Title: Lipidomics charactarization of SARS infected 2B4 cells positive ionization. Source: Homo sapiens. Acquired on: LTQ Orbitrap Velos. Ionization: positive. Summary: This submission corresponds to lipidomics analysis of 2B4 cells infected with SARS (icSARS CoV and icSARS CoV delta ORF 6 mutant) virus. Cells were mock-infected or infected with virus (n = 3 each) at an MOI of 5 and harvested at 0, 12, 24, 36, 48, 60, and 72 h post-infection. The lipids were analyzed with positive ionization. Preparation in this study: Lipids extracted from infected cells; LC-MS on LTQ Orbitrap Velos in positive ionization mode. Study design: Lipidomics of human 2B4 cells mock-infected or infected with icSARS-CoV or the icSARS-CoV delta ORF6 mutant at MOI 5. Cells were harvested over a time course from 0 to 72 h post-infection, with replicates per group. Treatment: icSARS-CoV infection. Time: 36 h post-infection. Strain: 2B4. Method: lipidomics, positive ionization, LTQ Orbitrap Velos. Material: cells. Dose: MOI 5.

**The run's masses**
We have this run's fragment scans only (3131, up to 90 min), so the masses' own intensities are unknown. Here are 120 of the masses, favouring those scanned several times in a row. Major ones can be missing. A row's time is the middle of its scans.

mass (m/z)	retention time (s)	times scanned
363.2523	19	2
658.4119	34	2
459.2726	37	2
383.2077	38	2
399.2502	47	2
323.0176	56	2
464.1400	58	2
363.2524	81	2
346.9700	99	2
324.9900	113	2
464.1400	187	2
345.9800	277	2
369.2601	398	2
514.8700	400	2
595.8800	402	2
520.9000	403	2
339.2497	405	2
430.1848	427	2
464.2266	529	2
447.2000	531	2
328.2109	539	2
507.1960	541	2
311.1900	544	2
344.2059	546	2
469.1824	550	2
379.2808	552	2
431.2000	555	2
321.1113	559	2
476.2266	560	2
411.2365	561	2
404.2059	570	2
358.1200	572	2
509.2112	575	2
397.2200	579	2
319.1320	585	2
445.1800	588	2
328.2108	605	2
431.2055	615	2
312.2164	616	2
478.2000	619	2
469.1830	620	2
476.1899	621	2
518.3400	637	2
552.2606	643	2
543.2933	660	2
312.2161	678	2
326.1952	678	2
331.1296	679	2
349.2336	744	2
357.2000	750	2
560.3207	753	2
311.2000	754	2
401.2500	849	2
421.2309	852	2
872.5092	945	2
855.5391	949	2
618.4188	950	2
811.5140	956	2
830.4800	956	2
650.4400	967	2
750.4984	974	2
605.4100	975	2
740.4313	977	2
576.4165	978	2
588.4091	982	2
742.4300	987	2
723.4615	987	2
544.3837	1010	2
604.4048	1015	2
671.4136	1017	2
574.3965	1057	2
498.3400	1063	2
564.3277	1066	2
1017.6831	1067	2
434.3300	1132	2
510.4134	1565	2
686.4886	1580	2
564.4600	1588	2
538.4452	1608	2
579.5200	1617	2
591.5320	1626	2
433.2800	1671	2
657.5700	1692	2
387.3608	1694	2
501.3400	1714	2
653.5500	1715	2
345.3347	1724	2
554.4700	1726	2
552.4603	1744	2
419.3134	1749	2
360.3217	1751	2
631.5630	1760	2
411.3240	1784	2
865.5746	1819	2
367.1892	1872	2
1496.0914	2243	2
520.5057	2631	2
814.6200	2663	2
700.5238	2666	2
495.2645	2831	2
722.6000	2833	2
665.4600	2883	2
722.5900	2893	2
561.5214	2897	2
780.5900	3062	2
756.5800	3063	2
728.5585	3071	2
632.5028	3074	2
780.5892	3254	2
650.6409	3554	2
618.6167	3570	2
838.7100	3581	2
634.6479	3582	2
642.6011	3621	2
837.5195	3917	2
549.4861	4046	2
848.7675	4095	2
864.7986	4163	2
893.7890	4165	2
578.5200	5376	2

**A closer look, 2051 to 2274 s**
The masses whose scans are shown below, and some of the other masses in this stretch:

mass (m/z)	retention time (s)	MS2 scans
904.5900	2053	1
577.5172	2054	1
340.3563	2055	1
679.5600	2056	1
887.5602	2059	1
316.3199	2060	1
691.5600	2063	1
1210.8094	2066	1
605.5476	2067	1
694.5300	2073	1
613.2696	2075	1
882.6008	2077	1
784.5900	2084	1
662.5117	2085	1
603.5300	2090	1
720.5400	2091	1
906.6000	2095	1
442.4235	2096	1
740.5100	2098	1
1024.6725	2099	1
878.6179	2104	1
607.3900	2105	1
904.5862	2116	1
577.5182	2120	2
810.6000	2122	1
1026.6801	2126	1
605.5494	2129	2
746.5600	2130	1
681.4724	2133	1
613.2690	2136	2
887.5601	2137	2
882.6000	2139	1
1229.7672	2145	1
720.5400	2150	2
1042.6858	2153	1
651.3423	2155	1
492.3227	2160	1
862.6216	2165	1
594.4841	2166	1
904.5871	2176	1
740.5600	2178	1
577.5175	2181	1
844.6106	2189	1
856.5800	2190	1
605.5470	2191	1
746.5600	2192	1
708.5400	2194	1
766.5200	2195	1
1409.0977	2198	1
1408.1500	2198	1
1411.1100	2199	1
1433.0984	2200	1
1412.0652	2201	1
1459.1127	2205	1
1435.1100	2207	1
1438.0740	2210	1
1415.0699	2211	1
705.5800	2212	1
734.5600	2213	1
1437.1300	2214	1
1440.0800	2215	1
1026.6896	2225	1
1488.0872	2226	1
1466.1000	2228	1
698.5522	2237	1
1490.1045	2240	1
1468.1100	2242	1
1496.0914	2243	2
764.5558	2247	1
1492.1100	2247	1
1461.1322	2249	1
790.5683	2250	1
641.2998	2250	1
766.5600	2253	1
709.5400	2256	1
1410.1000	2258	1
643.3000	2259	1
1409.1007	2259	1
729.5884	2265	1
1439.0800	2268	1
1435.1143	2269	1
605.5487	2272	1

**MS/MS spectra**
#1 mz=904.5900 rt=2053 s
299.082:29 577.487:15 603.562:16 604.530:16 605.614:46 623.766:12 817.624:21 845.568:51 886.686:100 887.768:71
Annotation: Tentative composition C47H87NO13P+. A better scan would help confirm this.

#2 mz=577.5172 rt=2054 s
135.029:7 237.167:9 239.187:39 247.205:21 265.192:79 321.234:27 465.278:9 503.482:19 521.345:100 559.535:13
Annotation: Tentative composition C37H69O4+. A better scan would help confirm this. Much of the strong signal is not assigned to this ion.

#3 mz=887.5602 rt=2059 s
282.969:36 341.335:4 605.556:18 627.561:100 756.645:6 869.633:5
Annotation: Probably PI 38:4, C47H83O13P, as [M+H]+. A better scan would help confirm this. (p = 0.74)

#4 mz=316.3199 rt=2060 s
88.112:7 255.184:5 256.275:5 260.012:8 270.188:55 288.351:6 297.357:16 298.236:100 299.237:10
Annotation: Ion formula C19H42NO2+; adduct and structure open.

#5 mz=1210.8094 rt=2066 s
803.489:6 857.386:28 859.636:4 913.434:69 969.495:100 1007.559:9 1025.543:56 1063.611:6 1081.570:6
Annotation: Tentative composition C61H109N11NaO12+. A better scan would help confirm this. Much of the strong signal is not assigned to this ion.

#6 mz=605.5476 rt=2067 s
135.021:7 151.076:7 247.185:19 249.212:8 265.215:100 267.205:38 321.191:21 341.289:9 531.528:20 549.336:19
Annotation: Ion formula C39H73O4+; adduct and structure open. A better scan would help confirm this.

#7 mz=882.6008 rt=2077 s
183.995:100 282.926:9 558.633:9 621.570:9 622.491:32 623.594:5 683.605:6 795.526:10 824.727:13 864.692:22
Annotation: A weak lead: PC 44:10, C52H84NO8P, [M+H]+. A better scan would help confirm this. (p = 0.63).
Annotated peaks: m/z 623.594 C40H79O4+

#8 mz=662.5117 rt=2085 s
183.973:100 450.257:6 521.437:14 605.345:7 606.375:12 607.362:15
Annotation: Tentative composition C36H73NO7P+. A better scan would help confirm this. Much of the strong signal is not assigned to this ion.

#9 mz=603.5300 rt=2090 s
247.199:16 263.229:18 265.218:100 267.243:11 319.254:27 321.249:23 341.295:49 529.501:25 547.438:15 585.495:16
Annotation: Tentative composition C39H71O4+. A better scan would help confirm this.

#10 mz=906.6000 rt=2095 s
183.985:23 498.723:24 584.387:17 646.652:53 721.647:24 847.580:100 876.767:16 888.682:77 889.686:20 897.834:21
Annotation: Tentative composition C47H87NO13P+. What was isolated is the M+2 isotope of that ion.

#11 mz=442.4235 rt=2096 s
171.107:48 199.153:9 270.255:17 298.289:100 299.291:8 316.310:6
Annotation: Tentative composition C27H56NO3+. A better scan would help confirm this.

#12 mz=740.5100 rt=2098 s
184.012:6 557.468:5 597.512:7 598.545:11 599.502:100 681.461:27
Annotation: Tentative composition C41H73NO8P+. What was isolated is the M+2 isotope of that ion. (p = 0.70)

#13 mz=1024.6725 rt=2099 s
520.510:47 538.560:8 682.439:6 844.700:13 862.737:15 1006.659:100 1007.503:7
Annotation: Tentative composition C52H98NO18+. A better scan would help confirm this.

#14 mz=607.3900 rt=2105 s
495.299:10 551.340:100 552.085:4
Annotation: Tentative composition C38H56O4P+. A better scan would help confirm this.

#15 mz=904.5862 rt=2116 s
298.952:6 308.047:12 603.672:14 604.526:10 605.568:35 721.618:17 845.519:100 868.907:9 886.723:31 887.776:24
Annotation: A weak lead: PI 38:4, C47H83O13P, [M+NH4]+. A better scan would help confirm this. (p = 0.69).
Annotated peaks: m/z 845.519 C44H78O13P+ (loss of C3H9N)

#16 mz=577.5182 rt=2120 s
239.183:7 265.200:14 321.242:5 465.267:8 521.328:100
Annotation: Tentative composition C37H69O4+. A better scan would help confirm this. Much of the strong signal is not assigned to this ion.

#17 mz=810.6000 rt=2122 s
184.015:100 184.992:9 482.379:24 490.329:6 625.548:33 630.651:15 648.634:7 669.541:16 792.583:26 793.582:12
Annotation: Tentative composition C46H85NO8P+.
Annotated peaks: m/z 184.015 C7H7NO3P+; m/z 490.329 C25H49NO6P+; m/z 630.651 C43H84NO+

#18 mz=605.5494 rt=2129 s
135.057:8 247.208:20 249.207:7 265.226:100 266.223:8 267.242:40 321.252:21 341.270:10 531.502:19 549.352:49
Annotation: Tentative composition C39H73O4+. A better scan would help confirm this.

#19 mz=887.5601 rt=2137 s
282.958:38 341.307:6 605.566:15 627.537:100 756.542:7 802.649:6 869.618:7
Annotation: Ion formula C45H85NaO13P+; adduct and structure open. A better scan would help confirm this.

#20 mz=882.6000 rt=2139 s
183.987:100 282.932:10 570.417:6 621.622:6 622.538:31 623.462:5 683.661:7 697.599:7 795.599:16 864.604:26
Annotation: Tentative composition C52H85NO8P+. A better scan would help confirm this.

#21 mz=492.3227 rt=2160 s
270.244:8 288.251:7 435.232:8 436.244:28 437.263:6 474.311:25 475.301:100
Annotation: Tentative composition C28H47NO4P+. This ion alone may not settle the call.

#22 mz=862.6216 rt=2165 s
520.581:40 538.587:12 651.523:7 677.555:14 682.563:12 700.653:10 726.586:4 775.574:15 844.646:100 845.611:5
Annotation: Tentative composition C46H88NO13+. Much of the strong signal is not assigned to this ion.

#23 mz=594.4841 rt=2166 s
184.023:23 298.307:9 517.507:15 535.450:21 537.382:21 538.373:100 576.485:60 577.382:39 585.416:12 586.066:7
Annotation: Tentative composition C32H69NO6P+. A better scan would help confirm this. Much of the strong signal is not assigned to this ion.

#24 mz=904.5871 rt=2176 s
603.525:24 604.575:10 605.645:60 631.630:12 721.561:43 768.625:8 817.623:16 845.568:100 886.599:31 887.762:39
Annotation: Tentative composition C47H87NO13P+. A better scan would help confirm this.

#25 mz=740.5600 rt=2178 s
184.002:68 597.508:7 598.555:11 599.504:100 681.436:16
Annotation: Tentative composition C42H79NO7P+. (p = 0.58).
Annotated peaks: m/z 598.555 C40H72NO2+; m/z 599.504 C39H67O4+

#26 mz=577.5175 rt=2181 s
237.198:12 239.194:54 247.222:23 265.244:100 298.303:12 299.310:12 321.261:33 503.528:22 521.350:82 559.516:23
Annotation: Ion formula C37H69O4+; adduct and structure open. A better scan would help confirm this. Much of the strong signal is not assigned to this ion.

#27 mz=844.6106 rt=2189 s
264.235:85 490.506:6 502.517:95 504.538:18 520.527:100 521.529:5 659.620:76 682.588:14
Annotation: Ion formula C46H86NO12+; adduct and structure open. A better scan would help confirm this.

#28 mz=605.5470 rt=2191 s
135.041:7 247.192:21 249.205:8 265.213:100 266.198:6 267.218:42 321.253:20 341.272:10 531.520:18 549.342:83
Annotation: Tentative composition C39H73O4+. Much of the strong signal is not assigned to this ion.

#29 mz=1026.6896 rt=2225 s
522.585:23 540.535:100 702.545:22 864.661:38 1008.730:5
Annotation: Tentative composition C52H100NO18+. A better scan would help confirm this. Much of the strong signal is not assigned to this ion.

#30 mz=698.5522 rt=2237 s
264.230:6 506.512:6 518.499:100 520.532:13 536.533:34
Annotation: Tentative composition C40H76NO8+. A better scan would help confirm this.

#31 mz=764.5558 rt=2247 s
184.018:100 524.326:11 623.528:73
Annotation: Tentative composition C44H79NO7P+. A better scan would help confirm this. Much of the strong signal is not assigned to this ion.

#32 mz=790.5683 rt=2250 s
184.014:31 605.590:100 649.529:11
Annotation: A weak lead: PC O-38:7, C46H81NO7P, [M]+. (p = 0.54).
Annotated peaks: m/z 605.590 C43H75N+•; m/z 649.529 C40H74O4P+

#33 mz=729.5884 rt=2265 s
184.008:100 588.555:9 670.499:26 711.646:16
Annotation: Likely formula C41H81N2O6P ([M+H]+, ion C41H82N2O6P+). A better scan would help confirm this. (p = 0.80)

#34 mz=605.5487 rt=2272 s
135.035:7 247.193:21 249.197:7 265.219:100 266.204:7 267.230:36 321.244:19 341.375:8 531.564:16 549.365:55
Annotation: Ion formula C39H73O4+; adduct and structure open. A better scan would help confirm this.

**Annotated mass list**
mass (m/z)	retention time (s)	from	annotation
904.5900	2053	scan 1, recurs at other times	tentatively C47H87NO13P+ (perhaps background, or a peak's tail)
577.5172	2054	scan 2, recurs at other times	tentatively C37H69O4+ (the spectrum may be mixed) (perhaps background, or a peak's tail)
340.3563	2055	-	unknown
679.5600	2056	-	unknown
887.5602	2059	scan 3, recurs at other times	likely PI 38:4, C47H83O13P [M+H]+ (perhaps background, or a peak's tail)
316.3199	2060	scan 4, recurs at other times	probably C19H42NO2+ (perhaps background, or a peak's tail)
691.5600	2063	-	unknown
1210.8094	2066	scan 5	tentatively C61H109N11NaO12+ (the spectrum may be mixed)
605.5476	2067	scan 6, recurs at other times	probably C39H73O4+ (perhaps background, or a peak's tail)
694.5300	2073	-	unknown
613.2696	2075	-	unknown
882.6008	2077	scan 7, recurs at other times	tentatively PC 44:10, C52H84NO8P [M+H]+ (perhaps background, or a peak's tail)
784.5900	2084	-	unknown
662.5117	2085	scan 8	tentatively C36H73NO7P+ (the spectrum may be mixed)
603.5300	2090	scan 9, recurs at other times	tentatively C39H71O4+ (perhaps background, or a peak's tail)
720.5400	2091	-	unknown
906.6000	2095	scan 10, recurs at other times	perhaps an isotope peak of C47H87NO13P+ (perhaps background, or a peak's tail)
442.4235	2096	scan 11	tentatively C27H56NO3+
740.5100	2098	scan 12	perhaps an isotope peak of C41H73NO8P+
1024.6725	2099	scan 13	tentatively C52H98NO18+
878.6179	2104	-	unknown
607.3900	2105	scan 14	tentatively C38H56O4P+
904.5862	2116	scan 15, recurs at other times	tentatively PI 38:4, C47H83O13P [M+NH4]+ (perhaps background, or a peak's tail)
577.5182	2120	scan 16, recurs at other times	tentatively C37H69O4+ (the spectrum may be mixed) (perhaps background, or a peak's tail)
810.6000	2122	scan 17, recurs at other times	tentatively C46H85NO8P+ (perhaps background, or a peak's tail)
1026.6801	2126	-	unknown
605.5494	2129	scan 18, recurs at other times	tentatively C39H73O4+ (perhaps background, or a peak's tail)
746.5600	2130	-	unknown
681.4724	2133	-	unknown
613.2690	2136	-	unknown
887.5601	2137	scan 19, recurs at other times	probably C45H85NaO13P+ (perhaps background, or a peak's tail)
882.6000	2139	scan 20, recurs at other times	tentatively C52H85NO8P+ (perhaps background, or a peak's tail)
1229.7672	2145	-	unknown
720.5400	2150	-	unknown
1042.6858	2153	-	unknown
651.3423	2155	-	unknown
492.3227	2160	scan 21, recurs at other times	tentatively C28H47NO4P+ (perhaps background, or a peak's tail)
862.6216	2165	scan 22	tentatively C46H88NO13+ (the spectrum may be mixed)
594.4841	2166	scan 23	tentatively C32H69NO6P+ (the spectrum may be mixed)
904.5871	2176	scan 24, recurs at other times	tentatively C47H87NO13P+ (perhaps background, or a peak's tail)
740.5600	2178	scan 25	tentatively C42H79NO7P+
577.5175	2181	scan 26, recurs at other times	probably C37H69O4+ (the spectrum may be mixed) (perhaps background, or a peak's tail)
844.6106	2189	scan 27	probably C46H86NO12+
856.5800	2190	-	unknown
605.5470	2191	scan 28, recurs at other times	tentatively C39H73O4+ (the spectrum may be mixed) (perhaps background, or a peak's tail)
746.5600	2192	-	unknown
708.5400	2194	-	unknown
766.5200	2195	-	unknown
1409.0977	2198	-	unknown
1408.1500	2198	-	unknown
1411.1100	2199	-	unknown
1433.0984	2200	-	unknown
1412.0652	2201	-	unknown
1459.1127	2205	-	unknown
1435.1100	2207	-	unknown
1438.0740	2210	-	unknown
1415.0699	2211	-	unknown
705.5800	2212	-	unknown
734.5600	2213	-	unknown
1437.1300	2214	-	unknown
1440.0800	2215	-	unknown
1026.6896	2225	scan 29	tentatively C52H100NO18+ (the spectrum may be mixed)
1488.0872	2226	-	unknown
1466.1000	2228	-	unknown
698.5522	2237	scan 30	tentatively C40H76NO8+
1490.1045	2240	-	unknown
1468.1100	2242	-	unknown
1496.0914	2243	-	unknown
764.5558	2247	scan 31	tentatively C44H79NO7P+ (the spectrum may be mixed)
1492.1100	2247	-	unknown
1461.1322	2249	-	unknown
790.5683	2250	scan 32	tentatively PC O-38:7, C46H81NO7P [M]+
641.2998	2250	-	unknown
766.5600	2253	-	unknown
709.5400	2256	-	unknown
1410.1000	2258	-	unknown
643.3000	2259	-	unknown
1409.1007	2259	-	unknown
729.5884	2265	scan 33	probably C41H81N2O6P [M+H]+
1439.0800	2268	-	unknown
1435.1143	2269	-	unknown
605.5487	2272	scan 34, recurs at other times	probably C39H73O4+ (perhaps background, or a peak's tail)